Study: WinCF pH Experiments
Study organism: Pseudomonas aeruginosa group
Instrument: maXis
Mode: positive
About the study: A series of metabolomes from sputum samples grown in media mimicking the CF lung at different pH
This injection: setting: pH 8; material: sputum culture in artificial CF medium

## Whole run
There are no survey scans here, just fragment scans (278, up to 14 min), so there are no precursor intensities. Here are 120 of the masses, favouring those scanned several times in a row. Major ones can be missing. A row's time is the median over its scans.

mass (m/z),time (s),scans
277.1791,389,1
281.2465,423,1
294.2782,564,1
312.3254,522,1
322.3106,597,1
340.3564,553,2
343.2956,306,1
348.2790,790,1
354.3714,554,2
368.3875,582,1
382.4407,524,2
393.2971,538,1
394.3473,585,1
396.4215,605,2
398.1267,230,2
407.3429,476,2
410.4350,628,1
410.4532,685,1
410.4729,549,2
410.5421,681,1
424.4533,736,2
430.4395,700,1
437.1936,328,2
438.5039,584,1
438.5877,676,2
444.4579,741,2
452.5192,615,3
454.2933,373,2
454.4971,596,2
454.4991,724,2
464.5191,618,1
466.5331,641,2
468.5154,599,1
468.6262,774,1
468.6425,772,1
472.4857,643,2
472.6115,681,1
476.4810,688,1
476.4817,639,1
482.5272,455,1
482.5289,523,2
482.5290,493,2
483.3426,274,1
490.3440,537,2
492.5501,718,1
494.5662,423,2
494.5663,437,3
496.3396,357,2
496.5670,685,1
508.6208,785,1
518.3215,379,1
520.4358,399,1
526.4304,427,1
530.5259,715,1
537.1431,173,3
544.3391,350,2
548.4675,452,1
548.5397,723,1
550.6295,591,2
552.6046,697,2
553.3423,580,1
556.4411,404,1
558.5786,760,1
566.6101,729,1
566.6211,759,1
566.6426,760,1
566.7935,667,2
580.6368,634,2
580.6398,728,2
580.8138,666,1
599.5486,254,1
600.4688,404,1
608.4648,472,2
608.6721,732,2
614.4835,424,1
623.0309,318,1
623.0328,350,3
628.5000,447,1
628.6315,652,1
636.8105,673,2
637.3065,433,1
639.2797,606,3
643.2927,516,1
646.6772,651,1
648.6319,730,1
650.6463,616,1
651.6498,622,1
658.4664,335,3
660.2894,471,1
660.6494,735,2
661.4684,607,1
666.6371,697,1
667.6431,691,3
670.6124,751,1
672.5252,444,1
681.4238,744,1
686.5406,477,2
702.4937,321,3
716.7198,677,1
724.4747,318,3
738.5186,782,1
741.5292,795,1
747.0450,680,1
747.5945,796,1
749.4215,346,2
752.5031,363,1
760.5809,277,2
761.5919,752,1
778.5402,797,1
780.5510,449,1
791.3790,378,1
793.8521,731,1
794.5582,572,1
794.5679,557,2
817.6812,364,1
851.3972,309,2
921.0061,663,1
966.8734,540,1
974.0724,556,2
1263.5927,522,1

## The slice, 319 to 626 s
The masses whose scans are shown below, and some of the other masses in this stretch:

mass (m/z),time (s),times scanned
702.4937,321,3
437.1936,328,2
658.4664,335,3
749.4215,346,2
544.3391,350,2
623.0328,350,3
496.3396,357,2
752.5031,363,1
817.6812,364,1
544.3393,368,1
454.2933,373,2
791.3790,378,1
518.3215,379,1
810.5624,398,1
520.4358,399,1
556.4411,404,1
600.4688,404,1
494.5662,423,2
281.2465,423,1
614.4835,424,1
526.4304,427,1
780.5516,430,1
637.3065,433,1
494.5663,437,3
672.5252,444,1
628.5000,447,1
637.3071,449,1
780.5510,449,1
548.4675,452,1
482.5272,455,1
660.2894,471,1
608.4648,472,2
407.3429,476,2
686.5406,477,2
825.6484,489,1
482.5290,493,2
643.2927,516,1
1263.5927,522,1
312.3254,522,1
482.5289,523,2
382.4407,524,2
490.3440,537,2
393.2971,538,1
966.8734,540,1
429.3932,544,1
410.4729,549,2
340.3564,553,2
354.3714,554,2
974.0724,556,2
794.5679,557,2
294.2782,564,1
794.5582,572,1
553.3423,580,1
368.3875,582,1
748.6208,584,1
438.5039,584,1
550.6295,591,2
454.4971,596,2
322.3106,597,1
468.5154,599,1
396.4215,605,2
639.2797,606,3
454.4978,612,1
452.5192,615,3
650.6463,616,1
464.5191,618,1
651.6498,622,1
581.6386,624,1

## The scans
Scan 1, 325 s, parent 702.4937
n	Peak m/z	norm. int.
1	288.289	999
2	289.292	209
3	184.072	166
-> Ion formula probably C41H68NO8+. A better scan would help confirm this. Estimated probability 0.80.
Peak assignments: 288.289 C17H38NO2+

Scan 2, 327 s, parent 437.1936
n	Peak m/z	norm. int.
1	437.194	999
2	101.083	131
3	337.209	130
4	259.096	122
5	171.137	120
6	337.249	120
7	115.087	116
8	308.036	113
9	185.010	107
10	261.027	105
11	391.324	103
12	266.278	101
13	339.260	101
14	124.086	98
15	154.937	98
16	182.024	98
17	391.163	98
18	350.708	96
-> Ion formula probably C24H30NaO6+. A better scan would help confirm this.

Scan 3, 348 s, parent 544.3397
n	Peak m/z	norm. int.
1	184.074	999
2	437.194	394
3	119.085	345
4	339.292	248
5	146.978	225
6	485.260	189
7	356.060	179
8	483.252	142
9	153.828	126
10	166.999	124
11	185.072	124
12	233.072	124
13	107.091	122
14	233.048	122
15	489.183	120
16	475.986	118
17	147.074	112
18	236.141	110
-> Ion formula probably C28H51NO7P+.

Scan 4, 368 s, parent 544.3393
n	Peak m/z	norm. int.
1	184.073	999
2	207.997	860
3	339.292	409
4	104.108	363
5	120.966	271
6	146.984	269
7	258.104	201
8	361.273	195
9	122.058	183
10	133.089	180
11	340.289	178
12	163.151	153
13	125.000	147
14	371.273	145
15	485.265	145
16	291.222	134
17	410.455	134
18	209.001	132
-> Ion formula probably C28H51NO7P+. Estimated probability 0.80. Likely class: Glycerophospholipids.
Peak assignments: 104.108 C5H14NO+ | 125.000 C2H6O4P+ | 146.984 C4H4O4P+ | 184.073 C5H15NO4P+ | 339.292 C24H37N+• | 361.273 C23H37O3+ | 371.273 C21H40O3P+ | 485.265 C25H42O7P+

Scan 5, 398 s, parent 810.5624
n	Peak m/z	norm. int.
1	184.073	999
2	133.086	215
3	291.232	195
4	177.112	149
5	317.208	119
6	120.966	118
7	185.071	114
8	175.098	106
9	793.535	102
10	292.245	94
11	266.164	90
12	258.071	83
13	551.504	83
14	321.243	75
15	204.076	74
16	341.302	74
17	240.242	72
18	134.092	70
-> Ion formula probably C45H81NO9P+.
Peak assignments: 175.098 C11H13NO+• | 184.073 C5H15NO4P+ | 291.232 C19H31O2+ | 321.243 C20H33O3+ | 551.504 C35H67O4+ | 793.535 C45H78O9P+

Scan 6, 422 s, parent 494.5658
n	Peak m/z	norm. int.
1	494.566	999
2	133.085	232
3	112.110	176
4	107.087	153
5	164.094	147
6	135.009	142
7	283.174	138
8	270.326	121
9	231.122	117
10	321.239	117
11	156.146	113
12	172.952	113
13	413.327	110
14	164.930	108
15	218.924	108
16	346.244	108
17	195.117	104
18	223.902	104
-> Ion formula probably C34H72N+. Some main peaks are unassigned, so the spectrum may be mixed.

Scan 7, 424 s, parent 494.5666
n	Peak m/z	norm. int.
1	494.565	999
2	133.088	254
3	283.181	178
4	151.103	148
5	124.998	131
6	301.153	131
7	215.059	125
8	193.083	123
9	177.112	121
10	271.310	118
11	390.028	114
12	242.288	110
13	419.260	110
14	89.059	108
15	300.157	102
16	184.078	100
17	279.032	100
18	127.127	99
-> Ion formula probably C34H72N+. Some main peaks are unassigned, so the spectrum may be mixed.

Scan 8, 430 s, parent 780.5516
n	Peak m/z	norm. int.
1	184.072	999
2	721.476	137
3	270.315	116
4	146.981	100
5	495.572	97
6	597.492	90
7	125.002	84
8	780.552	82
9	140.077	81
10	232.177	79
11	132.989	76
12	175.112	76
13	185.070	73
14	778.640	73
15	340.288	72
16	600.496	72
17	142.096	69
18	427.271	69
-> Ion C44H79NO8P+, likely [M+H]+ of C44H78NO8P; structure open. Estimated probability 0.86. Likely class: Glycerophospholipids.
Peak assignments: 175.112 C12H15O+ | 184.072 C5H15NO4P+ | 270.315 C18H40N+ | 600.496 C38H66NO4+ | 721.476 C41H70O8P+ | 780.552 C44H79NO8P+ (precursor)

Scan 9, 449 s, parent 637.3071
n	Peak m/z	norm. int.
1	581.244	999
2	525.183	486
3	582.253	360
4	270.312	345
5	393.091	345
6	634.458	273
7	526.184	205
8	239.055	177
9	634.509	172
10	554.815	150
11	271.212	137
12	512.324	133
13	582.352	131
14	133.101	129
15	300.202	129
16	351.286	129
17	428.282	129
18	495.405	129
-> Mass differences fit C4H8 to 581.244. By mass alone: 133.101 C10H13+.

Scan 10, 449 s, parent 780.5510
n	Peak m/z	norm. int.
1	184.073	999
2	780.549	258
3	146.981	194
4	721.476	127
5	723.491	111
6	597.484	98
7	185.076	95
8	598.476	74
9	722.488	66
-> Ion formula probably C42H80NNaO8P+. Estimated probability 0.62. Likely class: Glycerophospholipids.
Peak assignments: 146.981 C2H5NaO4P+ | 721.476 C39H71NaO8P+ | 723.491 C39H73NaO8P+ | 780.549 C42H80NNaO8P+ (precursor)

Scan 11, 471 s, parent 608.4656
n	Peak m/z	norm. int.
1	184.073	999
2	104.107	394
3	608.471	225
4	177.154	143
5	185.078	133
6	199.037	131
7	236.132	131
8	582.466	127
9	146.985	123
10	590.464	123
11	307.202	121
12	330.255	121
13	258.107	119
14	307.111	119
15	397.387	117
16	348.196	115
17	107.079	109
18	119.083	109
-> Tentatively the lipid LPC 24:0 (C32H66NO7P, [M+H]+). Estimated probability 0.54.
Peak assignments: 104.107 C5H14NO+ | 146.985 C4H4O4P+ | 184.073 C5H15NO4P+ | 199.037 C5H12O6P+ | 307.202 C15H32O4P+ | 608.471 C32H67NO7P+ (precursor)

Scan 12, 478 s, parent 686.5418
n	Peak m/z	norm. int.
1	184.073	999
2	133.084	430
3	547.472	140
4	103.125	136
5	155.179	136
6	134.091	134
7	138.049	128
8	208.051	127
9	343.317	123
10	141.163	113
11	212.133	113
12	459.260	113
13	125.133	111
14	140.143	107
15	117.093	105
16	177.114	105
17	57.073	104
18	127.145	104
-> By mass alone: 155.179 C11H23+, 141.163 C10H21+, 140.143 C9H18N+.

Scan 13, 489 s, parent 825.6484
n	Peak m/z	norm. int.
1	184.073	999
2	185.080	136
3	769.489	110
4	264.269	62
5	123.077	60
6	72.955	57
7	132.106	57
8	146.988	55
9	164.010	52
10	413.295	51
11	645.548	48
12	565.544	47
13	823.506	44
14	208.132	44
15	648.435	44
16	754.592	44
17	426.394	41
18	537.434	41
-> Ion formula probably C47H90N2O7P+. Estimated probability 0.80.
Peak assignments: 123.077 C3H11N2O3+ | 164.010 C4H7NO4P+ | 184.073 C5H15NO4P+ | 185.080 C9H13O4+ | 208.132 C12H18NO2+ | 264.269 C18H34N+ | 426.394 C26H52NO3+ | 754.592 C47H81NO4P+

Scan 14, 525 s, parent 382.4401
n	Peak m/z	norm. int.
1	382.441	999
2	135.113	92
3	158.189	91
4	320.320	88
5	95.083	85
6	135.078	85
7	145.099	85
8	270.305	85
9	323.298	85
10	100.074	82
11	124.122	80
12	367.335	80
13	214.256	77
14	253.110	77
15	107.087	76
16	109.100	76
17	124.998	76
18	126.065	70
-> Ion formula probably C26H56N+.

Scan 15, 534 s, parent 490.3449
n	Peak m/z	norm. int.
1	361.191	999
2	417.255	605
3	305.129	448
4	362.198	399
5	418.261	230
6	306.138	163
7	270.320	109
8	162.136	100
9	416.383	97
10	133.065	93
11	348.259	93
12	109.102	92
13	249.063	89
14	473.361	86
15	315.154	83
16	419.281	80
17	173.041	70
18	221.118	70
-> Ion formula probably C31H44N3O2+. A better scan would help confirm this. Estimated probability 0.77.
Peak assignments: 109.102 C8H13+ | 133.065 C9H9O+ | 305.129 C19H17N2O2+ | 361.191 C23H25N2O2+ | 362.198 C23H26N2O2+• | 417.255 C27H33N2O2+

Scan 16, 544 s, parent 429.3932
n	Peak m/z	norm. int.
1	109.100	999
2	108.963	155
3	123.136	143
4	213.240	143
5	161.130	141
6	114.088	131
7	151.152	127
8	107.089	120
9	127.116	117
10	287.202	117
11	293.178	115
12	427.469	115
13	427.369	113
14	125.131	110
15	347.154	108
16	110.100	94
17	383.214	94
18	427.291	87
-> Ion formula probably C26H53O4+.

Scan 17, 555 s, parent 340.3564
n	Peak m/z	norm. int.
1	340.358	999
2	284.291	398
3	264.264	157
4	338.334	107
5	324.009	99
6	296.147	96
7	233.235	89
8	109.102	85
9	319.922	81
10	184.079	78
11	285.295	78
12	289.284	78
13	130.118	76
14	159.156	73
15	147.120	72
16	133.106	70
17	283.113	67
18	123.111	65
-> The ion is C22H46NO+. A better scan would help confirm this.

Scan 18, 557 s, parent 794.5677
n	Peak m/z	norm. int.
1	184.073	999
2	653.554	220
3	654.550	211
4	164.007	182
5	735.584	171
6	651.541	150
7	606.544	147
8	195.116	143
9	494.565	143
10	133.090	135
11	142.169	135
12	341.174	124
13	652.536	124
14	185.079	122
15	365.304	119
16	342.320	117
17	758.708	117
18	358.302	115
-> Ion formula probably C45H81NO8P+. Estimated probability 0.57.
Peak assignments: 184.073 C5H15NO4P+ | 195.116 C15H15+ | 365.304 C23H41O3+ | 494.565 C34H72N+ | 606.544 C38H72NO4+ | 653.554 C43H73O4+

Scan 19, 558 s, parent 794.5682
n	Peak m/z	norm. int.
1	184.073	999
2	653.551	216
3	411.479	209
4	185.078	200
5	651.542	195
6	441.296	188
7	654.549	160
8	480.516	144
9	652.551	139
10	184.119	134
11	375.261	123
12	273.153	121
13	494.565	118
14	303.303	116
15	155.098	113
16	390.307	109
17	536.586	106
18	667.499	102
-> Ion formula probably C45H81NO8P+. Estimated probability 0.74.
Peak assignments: 184.073 C5H15NO4P+ | 303.303 C22H39+ | 441.296 C21H46O7P+ | 480.516 C32H66NO+ | 494.565 C34H72N+ | 653.551 C43H73O4+

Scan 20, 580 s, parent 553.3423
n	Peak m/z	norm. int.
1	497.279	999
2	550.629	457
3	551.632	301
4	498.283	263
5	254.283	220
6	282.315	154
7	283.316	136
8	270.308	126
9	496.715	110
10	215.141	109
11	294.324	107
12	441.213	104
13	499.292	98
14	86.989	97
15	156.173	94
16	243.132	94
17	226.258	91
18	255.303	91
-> Mass differences fit C4H8 to 497.279.

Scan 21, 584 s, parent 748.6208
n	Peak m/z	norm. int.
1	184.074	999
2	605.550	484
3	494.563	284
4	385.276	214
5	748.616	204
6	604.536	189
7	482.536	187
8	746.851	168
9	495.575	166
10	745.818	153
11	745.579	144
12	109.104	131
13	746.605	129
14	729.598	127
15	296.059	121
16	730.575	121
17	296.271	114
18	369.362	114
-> Ion formula probably C42H87NO7P+. Estimated probability 0.74.
Peak assignments: 184.074 C5H15NO4P+ | 494.563 C34H72N+ | 605.550 C39H73O4+ | 748.616 C42H87NO7P+ (precursor)

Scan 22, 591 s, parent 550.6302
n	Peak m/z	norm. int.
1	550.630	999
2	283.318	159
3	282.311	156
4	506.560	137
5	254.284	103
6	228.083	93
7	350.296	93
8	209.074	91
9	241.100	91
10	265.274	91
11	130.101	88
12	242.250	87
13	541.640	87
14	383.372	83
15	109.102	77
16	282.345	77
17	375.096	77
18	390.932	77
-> Ion formula probably C38H80N+. A better scan would help confirm this.

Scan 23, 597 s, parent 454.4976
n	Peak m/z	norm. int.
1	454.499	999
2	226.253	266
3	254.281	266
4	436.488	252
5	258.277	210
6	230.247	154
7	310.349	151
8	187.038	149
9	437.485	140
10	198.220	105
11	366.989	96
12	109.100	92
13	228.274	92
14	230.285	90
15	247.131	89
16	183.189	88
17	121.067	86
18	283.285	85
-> Ion formula probably C30H64NO+.

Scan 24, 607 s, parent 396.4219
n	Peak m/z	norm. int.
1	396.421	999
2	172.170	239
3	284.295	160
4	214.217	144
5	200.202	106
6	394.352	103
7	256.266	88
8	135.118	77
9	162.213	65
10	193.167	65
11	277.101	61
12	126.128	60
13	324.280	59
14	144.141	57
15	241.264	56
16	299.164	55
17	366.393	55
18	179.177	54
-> Ion formula probably C26H54NO+. A better scan would help confirm this.

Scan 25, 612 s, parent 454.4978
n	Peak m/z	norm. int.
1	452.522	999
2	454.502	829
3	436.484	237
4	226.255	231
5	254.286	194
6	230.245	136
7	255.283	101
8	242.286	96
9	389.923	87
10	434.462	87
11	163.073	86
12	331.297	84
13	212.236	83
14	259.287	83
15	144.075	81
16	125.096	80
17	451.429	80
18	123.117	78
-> By mass alone: 125.096 C8H13O+, 123.117 C9H15+.

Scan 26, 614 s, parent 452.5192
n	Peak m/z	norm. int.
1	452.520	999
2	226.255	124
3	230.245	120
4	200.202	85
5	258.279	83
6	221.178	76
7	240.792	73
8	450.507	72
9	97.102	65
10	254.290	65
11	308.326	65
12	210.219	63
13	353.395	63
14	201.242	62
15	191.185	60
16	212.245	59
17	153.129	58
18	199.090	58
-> Ion formula probably C31H66N+.

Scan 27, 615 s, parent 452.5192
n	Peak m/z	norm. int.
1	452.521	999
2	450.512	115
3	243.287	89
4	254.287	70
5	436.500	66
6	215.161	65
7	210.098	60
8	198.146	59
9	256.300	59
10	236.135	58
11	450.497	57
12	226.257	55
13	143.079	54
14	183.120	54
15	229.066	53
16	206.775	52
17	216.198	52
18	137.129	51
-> Ion formula probably C31H66N+. A better scan would help confirm this.

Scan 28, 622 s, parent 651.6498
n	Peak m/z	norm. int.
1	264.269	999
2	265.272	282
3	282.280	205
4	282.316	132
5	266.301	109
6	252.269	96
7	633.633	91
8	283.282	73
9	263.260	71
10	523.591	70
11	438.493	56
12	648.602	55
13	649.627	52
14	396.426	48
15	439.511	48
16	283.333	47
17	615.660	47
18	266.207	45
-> Tentatively the lipid Cer 42:1;O2 (C42H83NO3, [M+H]+). The selected precursor is its M+1 isotope peak. Estimated probability 0.50.

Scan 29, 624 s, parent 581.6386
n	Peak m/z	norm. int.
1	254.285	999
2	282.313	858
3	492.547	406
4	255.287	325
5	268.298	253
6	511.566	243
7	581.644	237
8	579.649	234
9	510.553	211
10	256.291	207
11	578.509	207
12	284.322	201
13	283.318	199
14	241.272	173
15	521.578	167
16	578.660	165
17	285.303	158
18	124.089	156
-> Unknown.

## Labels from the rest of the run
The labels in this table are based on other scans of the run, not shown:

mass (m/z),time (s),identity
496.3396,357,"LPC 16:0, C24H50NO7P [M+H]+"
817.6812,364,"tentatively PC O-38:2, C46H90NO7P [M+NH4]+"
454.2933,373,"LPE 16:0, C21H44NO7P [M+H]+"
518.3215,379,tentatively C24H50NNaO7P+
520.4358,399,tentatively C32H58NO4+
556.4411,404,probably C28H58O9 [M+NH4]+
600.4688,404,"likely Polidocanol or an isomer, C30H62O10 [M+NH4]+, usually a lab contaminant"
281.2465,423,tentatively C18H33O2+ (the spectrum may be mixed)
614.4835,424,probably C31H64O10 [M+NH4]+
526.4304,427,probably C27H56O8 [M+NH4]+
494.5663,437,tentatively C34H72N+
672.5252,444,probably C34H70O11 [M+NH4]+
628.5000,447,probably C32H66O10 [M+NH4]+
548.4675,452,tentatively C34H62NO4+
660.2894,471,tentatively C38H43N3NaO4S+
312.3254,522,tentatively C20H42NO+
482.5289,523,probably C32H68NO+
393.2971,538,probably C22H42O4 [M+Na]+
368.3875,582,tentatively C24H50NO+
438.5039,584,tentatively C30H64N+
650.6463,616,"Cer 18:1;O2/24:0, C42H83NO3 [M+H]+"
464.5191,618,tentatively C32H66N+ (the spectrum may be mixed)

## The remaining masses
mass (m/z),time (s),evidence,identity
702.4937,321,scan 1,tentatively C41H68NO8+
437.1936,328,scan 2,tentatively C24H30NaO6+
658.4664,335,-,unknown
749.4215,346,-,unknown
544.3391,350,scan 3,tentatively C28H51NO7P+
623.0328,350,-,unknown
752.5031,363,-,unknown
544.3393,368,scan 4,tentatively C28H51NO7P+
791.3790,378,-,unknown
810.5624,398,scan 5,tentatively C45H81NO9P+
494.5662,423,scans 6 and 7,tentatively C34H72N+ (the spectrum may be mixed)
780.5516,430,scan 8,probably C44H78NO8P [M+H]+
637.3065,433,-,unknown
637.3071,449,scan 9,unknown
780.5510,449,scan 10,tentatively C42H80NNaO8P+
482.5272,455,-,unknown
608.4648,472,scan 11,"tentatively LPC 24:0, C32H66NO7P [M+H]+"
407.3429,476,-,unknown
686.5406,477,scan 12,unknown
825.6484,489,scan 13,tentatively C47H90N2O7P+
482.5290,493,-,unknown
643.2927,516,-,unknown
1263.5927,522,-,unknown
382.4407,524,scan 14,tentatively C26H56N+
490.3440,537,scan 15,tentatively C31H44N3O2+
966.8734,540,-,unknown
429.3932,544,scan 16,tentatively C26H53O4+
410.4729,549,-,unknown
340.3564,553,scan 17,probably C22H46NO+
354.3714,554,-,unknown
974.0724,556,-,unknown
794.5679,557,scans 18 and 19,tentatively C45H81NO8P+
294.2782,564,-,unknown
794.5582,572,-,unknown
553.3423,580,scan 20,unknown
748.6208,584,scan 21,tentatively C42H87NO7P+
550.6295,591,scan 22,tentatively C38H80N+
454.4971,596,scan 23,tentatively C30H64NO+
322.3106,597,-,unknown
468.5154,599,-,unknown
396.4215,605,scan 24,tentatively C26H54NO+
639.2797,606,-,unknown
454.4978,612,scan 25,unknown
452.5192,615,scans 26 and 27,tentatively C31H66N+
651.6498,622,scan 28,perhaps an isotope peak of C42H84NO3+
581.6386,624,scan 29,unknown